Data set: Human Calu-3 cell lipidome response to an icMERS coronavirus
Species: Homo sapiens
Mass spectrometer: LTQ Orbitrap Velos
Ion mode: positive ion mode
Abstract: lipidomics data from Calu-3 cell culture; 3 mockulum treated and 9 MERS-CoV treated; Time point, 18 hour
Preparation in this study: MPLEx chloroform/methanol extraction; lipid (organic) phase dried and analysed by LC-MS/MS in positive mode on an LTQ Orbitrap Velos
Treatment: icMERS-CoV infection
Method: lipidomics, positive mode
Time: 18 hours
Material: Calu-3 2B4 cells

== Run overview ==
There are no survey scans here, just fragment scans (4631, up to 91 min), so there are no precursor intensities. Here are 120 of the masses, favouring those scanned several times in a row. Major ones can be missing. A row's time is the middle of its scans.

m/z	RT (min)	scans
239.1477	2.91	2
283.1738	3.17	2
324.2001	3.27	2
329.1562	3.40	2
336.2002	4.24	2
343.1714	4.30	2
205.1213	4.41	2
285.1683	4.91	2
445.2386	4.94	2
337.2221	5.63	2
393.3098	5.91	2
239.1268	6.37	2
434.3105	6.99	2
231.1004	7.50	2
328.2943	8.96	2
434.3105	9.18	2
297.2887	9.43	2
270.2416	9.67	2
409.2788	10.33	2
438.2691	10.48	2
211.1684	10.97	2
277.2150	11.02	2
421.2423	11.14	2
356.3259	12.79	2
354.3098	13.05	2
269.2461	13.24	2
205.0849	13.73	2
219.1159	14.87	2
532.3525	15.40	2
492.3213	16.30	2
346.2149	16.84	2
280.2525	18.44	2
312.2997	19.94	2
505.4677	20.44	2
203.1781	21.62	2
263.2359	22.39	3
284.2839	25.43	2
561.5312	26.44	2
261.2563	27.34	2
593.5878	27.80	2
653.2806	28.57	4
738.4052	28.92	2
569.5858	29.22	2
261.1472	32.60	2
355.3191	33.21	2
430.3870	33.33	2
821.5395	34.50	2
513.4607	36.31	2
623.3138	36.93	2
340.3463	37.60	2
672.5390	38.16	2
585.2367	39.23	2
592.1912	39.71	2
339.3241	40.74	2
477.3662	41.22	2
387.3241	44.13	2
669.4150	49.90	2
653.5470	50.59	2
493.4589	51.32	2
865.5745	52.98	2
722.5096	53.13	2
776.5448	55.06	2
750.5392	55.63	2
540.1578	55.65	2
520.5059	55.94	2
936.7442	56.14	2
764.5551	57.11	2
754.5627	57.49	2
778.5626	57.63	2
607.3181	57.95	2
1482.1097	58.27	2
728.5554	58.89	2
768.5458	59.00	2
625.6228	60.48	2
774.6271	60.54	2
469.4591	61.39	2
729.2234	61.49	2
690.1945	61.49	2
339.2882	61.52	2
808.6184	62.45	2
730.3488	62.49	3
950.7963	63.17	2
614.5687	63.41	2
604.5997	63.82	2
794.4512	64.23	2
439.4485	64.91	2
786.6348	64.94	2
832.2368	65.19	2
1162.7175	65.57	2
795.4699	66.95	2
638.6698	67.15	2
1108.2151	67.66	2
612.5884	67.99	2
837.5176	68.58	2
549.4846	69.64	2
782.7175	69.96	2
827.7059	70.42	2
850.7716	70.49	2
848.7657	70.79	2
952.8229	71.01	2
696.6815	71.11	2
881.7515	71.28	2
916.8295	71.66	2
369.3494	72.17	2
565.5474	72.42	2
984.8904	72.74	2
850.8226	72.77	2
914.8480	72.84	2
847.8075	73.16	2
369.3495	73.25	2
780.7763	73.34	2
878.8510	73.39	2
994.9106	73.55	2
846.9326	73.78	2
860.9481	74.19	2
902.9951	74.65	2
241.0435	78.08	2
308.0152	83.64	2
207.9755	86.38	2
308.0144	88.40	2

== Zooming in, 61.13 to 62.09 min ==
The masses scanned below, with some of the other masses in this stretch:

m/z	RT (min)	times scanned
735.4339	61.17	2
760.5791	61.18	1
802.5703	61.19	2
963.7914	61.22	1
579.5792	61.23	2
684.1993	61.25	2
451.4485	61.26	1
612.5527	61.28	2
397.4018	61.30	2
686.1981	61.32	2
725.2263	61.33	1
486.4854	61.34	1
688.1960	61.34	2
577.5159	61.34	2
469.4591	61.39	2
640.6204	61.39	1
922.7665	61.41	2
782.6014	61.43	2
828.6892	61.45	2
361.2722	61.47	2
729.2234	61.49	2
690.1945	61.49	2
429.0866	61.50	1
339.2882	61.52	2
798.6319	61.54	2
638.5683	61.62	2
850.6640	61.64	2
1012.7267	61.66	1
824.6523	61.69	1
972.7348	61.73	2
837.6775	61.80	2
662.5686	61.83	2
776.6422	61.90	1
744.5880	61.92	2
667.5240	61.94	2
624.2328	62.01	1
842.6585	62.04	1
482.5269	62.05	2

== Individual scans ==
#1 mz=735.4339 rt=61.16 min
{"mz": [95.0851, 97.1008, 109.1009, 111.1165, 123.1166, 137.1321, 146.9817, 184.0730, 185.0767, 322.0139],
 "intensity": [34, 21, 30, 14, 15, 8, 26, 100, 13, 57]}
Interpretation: Small ions: 137.1321 C10H17+, 123.1166 C9H15+, 111.1165 C8H15+, 109.1009 C8H13+, 97.1008 C7H13+, 95.0851 C7H11+.

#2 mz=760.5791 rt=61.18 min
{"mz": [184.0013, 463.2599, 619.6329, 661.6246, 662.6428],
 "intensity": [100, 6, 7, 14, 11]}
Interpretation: Tentatively the lipid PC 34:1 (C42H82NO8P, [M+H]+). This scan alone may not settle the call. Estimated probability 0.57.
Peak assignments: 184.0013: C3H7NO6P+

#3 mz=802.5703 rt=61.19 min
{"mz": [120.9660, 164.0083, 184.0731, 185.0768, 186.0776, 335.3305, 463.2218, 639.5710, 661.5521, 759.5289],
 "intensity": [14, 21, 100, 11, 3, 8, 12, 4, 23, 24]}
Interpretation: Ion formula probably C45H82NNaO7P+. Another ion of the same compound would help confirm this. Estimated probability 0.58.
Peak assignments: 164.0083: C2H8NNaO4P+; 335.3305: C23H43O+; 463.2218: C23H37NaO6P+; 661.5521: C43H74NaO3+ (loss of C2H8NO4P); 759.5289: C43H77NaO7P+ (loss of C2H5N)

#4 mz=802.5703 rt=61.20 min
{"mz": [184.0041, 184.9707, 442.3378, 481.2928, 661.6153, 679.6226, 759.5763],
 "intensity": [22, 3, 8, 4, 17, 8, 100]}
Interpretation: Ion formula probably C45H82NNaO7P+. Another ion of the same compound would help confirm this. Some main peaks are unassigned, so the spectrum may be mixed.

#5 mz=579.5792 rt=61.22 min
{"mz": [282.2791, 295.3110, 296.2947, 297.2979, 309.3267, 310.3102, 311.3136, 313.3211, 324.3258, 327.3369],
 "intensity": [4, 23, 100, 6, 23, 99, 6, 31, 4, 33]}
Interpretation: [M+H]+ of C37H74N2O2; probably N-[2-(heptadecanoylamino)ethyl]octadecanamide, CCCCCCCCCCCCCCCCCC(=O)NCCNC(=O)CCCCCCCCCCCCCCCC or a near isomer. Estimated probability 0.74.
Peak assignments: 282.2791: C18H36NO+; 295.3110: C19H39N2+; 296.2947: C19H38NO+; 309.3267: C20H41N2+; 310.3102: C20H40NO+; 313.3211: C19H41N2O+; 324.3258: C21H42NO+; 327.3369: C20H43N2O+

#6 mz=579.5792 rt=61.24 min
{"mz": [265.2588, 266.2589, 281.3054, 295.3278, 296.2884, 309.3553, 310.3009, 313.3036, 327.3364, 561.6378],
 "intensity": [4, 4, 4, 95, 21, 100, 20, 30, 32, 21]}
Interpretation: The ion is C37H75N2O2+. This scan alone may not settle the call. Some main peaks are unassigned, so the spectrum may be mixed.

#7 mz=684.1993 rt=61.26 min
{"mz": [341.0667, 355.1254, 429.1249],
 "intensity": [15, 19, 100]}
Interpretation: Reads as siloxane background ion. This scan alone may not settle the call. Estimated probability 0.93.

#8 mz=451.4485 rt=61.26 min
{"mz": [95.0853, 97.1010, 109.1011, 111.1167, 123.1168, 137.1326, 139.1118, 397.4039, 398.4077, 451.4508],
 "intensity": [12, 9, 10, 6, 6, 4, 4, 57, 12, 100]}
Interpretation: Tentative formulas, best first: C30H59O2+ 0.89. Under C30H59O2+: fragment formulas: 397.4039 C26H53O2+, 139.1118 C9H15O+, 137.1326 C10H17+, 123.1168 C9H15+, 111.1167 C8H15+, 109.1011 C8H13+, 97.1010 C7H13+, 95.0853 C7H11+.

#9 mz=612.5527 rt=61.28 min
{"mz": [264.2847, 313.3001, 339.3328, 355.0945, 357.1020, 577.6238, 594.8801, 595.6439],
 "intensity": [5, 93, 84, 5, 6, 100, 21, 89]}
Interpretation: Ion formula probably C37H74NO5+. This scan alone may not settle the call. Some main peaks are unassigned, so the spectrum may be mixed.

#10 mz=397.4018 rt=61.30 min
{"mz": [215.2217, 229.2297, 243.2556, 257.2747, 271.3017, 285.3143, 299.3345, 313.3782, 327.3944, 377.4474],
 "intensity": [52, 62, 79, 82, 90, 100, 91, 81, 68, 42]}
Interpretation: Ion formula probably C26H53O2+. Some main peaks are unassigned, so the spectrum may be mixed.

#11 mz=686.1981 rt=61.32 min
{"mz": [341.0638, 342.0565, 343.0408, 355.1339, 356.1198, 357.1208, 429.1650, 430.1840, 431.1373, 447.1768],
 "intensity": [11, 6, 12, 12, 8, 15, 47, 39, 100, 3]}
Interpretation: Reads as siloxane background ion. This scan alone may not settle the call. Estimated probability 0.93.

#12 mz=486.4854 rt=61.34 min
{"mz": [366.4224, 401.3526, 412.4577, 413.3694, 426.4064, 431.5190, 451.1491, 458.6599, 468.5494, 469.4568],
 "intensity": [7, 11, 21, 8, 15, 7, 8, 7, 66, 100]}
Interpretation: Ion formula probably C30H64NO3+.

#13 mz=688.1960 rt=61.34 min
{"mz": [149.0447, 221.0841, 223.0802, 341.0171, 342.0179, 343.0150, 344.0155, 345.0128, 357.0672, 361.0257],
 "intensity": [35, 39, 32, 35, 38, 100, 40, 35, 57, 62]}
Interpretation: Small ions: 149.0447 C5H9O5+.

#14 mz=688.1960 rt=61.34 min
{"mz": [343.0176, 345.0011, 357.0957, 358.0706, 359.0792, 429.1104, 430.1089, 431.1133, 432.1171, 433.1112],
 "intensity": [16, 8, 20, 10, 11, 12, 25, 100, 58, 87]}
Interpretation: Tentative formulas, best first: C34H35NNaO13+ 0.18.

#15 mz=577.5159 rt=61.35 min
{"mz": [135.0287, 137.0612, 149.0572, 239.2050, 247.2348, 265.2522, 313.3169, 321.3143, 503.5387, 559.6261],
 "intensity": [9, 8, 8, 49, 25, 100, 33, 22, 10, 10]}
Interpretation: Ion formula probably C37H69O4+. Estimated probability 0.86.
Peak assignments: 265.2522: C18H33O+; 321.3143: C22H41O+

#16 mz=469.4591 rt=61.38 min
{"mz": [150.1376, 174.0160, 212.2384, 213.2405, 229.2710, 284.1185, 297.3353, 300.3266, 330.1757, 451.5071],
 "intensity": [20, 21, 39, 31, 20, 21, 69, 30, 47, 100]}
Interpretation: Ion formula probably C30H61O3+. This scan alone may not settle the call.

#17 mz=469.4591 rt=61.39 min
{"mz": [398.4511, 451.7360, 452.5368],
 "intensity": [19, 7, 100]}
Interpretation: Ion formula probably C30H61O3+. This scan alone may not settle the call.

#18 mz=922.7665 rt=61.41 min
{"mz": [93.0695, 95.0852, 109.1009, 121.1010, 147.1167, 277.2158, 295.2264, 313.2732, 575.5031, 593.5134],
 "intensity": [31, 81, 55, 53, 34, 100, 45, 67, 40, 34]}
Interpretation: Ion formula probably C55H104NO9+.
Peak assignments: 93.0695: C7H9+; 95.0852: C7H11+; 109.1009: C8H13+; 121.1010: C9H13+; 147.1167: C11H15+; 277.2158: C18H29O2+; 295.2264: C18H31O3+; 313.2732: C19H37O3+; 575.5031: C37H67O4+; 593.5134: C37H69O5+

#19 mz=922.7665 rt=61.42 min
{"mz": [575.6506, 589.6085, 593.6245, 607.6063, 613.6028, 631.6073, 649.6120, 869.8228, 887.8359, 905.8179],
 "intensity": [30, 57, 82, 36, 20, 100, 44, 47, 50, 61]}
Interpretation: The ion is C55H104NO9+. This scan alone may not settle the call.

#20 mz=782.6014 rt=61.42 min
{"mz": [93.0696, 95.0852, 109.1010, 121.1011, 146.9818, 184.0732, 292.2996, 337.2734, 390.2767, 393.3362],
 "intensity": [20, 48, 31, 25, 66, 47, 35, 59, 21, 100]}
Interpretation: Tentatively the lipid PE 40:2 (C45H86NO8P, [M+H-H2O]+). This scan alone may not settle the call. Estimated probability 0.66.
Peak assignments: 93.0696: C7H9+; 95.0852: C7H11+; 109.1010: C8H13+; 121.1011: C9H13+; 184.0732: C5H15NO4P+; 292.2996: C20H38N+; 337.2734: C21H37O3+; 390.2767: C20H41NO4P+; 393.3362: C25H45O3+

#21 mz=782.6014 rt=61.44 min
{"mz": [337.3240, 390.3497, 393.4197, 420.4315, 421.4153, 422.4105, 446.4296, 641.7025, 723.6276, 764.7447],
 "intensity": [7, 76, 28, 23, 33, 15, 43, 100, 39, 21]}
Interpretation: Ion formula probably C45H85NO7P+. Some main peaks are unassigned, so the spectrum may be mixed.

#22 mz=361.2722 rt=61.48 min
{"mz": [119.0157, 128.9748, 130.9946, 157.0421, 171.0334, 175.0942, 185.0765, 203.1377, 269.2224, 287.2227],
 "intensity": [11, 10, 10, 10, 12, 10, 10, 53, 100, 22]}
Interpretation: Ion formula probably C23H37O3+. Some main peaks are unassigned, so the spectrum may be mixed.

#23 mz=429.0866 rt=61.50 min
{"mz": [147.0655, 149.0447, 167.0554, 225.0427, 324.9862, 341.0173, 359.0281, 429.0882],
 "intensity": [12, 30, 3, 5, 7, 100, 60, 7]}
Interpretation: Reads as siloxane background ion. Estimated probability 0.95.

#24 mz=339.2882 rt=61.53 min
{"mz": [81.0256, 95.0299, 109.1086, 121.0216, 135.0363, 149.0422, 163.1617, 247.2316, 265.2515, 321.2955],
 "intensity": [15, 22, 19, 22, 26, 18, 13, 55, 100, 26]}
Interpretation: Ion formula probably C21H39O3+. Some main peaks are unassigned, so the spectrum may be mixed.

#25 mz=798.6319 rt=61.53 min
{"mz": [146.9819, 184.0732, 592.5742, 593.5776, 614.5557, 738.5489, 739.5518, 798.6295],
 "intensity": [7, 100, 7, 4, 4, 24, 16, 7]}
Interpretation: Tentatively the lipid PC O-38:3 (C46H88NO7P, [M+H]+). This scan alone may not settle the call. Estimated probability 0.65.
Peak assignments: 184.0732: C5H15NO4P+; 798.6295: precursor

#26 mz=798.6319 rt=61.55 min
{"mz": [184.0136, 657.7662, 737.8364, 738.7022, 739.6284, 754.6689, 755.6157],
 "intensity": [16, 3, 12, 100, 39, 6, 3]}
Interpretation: Ion formula probably C46H89NO7P+. This scan alone may not settle the call. Some main peaks are unassigned, so the spectrum may be mixed.

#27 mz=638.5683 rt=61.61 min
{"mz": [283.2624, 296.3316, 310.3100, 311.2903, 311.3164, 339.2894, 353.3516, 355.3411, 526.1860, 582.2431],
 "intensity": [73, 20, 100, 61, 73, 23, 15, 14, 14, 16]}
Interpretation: The ion is C39H76NO5+.

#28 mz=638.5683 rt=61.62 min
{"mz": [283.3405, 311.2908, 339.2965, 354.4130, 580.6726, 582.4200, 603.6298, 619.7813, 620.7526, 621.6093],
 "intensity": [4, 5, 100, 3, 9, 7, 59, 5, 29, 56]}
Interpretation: Ion formula probably C39H76NO5+. Some main peaks are unassigned, so the spectrum may be mixed.

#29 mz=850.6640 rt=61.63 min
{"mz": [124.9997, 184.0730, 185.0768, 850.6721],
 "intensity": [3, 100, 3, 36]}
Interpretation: C50H93NO7P+; most likely C50H92NO7P as [M+H]+. No structure assigned. Estimated probability 0.79.
Peak assignments: 184.0730: C5H15NO4P+; 850.6721: precursor

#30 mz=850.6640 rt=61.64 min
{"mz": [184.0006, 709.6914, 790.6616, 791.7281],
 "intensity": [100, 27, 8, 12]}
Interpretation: C50H93NO7P+; most likely C50H92NO7P as [M+H]+. No structure assigned. This scan alone may not settle the call. Estimated probability 0.74.
Peak assignments: 184.0006: C3H7NO6P+

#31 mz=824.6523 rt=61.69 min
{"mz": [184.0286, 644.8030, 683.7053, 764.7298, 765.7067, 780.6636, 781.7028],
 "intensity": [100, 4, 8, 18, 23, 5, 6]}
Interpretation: Ion formula probably C48H91NO7P+. This scan alone may not settle the call. Estimated probability 0.60.
Peak assignments: 184.0286: C8H9O3P+•; 780.6636: C47H91NO5P+ (loss of CO2)

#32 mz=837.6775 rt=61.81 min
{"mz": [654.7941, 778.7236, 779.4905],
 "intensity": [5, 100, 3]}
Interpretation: The ion is C47H95N2NaO6P+. This scan alone may not settle the call. Some main peaks are unassigned, so the spectrum may be mixed.

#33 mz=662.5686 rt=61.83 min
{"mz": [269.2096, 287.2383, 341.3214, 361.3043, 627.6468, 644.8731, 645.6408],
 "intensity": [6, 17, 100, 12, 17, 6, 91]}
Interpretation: Ion formula probably C41H76NO5+. Another ion of the same compound would help confirm this. Some main peaks are unassigned, so the spectrum may be mixed.

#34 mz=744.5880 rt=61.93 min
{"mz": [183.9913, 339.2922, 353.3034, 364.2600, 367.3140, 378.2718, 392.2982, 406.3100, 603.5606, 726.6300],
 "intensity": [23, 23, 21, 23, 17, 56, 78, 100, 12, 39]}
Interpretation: Ion formula probably C42H83NO7P+.
Peak assignments: 183.9913: C7H5O4P+•; 339.2922: C24H37N+•; 353.3034: C22H41O3+; 364.2600: C18H39NO4P+; 406.3100: C28H40NO+

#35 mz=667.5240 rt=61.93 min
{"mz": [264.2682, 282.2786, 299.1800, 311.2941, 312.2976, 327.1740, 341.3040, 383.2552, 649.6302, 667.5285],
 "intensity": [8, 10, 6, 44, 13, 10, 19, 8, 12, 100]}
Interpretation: Ion formula probably C41H72NaO5+.
Peak assignments: 311.2941: C20H39O2+; 341.3040: C21H41O3+; 383.2552: C23H36NaO3+; 667.5285: precursor

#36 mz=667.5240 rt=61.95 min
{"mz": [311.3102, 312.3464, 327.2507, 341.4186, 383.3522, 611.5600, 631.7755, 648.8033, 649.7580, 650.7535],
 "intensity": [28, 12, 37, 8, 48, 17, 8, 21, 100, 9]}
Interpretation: The ion is C41H72NaO5+. This scan alone may not settle the call.

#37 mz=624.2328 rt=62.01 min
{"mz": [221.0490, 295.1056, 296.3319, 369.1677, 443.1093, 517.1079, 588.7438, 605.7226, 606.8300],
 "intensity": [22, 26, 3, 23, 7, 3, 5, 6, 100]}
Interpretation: Reads as siloxane background ion. This scan alone may not settle the call. Estimated probability 0.93.

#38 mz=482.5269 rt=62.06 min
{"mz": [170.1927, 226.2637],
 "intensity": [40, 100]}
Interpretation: The ion is C32H68NO+. This scan alone may not settle the call.

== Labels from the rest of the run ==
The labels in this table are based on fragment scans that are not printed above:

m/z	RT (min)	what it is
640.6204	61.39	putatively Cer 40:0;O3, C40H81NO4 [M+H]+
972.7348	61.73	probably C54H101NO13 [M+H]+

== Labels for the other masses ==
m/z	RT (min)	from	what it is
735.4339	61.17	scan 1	unlabelled
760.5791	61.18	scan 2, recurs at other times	tentatively PC 34:1, C42H82NO8P [M+H]+ (perhaps background, or a peak's tail)
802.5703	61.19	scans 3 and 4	tentatively C45H82NNaO7P+
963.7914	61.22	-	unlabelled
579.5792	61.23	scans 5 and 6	likely N-[2-(heptadecanoylamino)ethyl]octadecanamide or an isomer, C37H74N2O2 [M+H]+, usually a lab contaminant
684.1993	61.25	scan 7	probably a siloxane background ion
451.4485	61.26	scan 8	unlabelled
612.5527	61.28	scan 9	tentatively C37H74NO5+ (the spectrum may be mixed)
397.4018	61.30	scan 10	tentatively C26H53O2+ (the spectrum may be mixed)
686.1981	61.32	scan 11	probably a siloxane background ion
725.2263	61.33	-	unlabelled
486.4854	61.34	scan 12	tentatively C30H64NO3+
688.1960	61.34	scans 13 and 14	unlabelled
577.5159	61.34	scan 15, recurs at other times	tentatively C37H69O4+ (perhaps background, or a peak's tail)
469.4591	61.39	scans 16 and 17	tentatively C30H61O3+
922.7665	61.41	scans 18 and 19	tentatively C55H104NO9+
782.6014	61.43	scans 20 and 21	tentatively PE 40:2, C45H86NO8P [M+H-H2O]+
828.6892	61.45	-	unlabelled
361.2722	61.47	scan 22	tentatively C23H37O3+ (the spectrum may be mixed)
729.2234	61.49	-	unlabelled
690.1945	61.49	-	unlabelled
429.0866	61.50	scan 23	probably a siloxane background ion
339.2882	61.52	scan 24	tentatively C21H39O3+ (the spectrum may be mixed)
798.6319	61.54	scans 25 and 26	tentatively PC O-38:3, C46H88NO7P [M+H]+
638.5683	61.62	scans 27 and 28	probably C39H76NO5+
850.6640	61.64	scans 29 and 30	probably C50H92NO7P [M+H]+
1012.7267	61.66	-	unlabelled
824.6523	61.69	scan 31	tentatively C48H91NO7P+
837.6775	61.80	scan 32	probably C47H95N2NaO6P+ (the spectrum may be mixed)
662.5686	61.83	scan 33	tentatively C41H76NO5+ (the spectrum may be mixed)
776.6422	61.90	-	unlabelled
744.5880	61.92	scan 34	tentatively C42H83NO7P+
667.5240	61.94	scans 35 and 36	tentatively C41H72NaO5+
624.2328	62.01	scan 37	probably a siloxane background ion
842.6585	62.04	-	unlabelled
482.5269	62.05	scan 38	probably C32H68NO+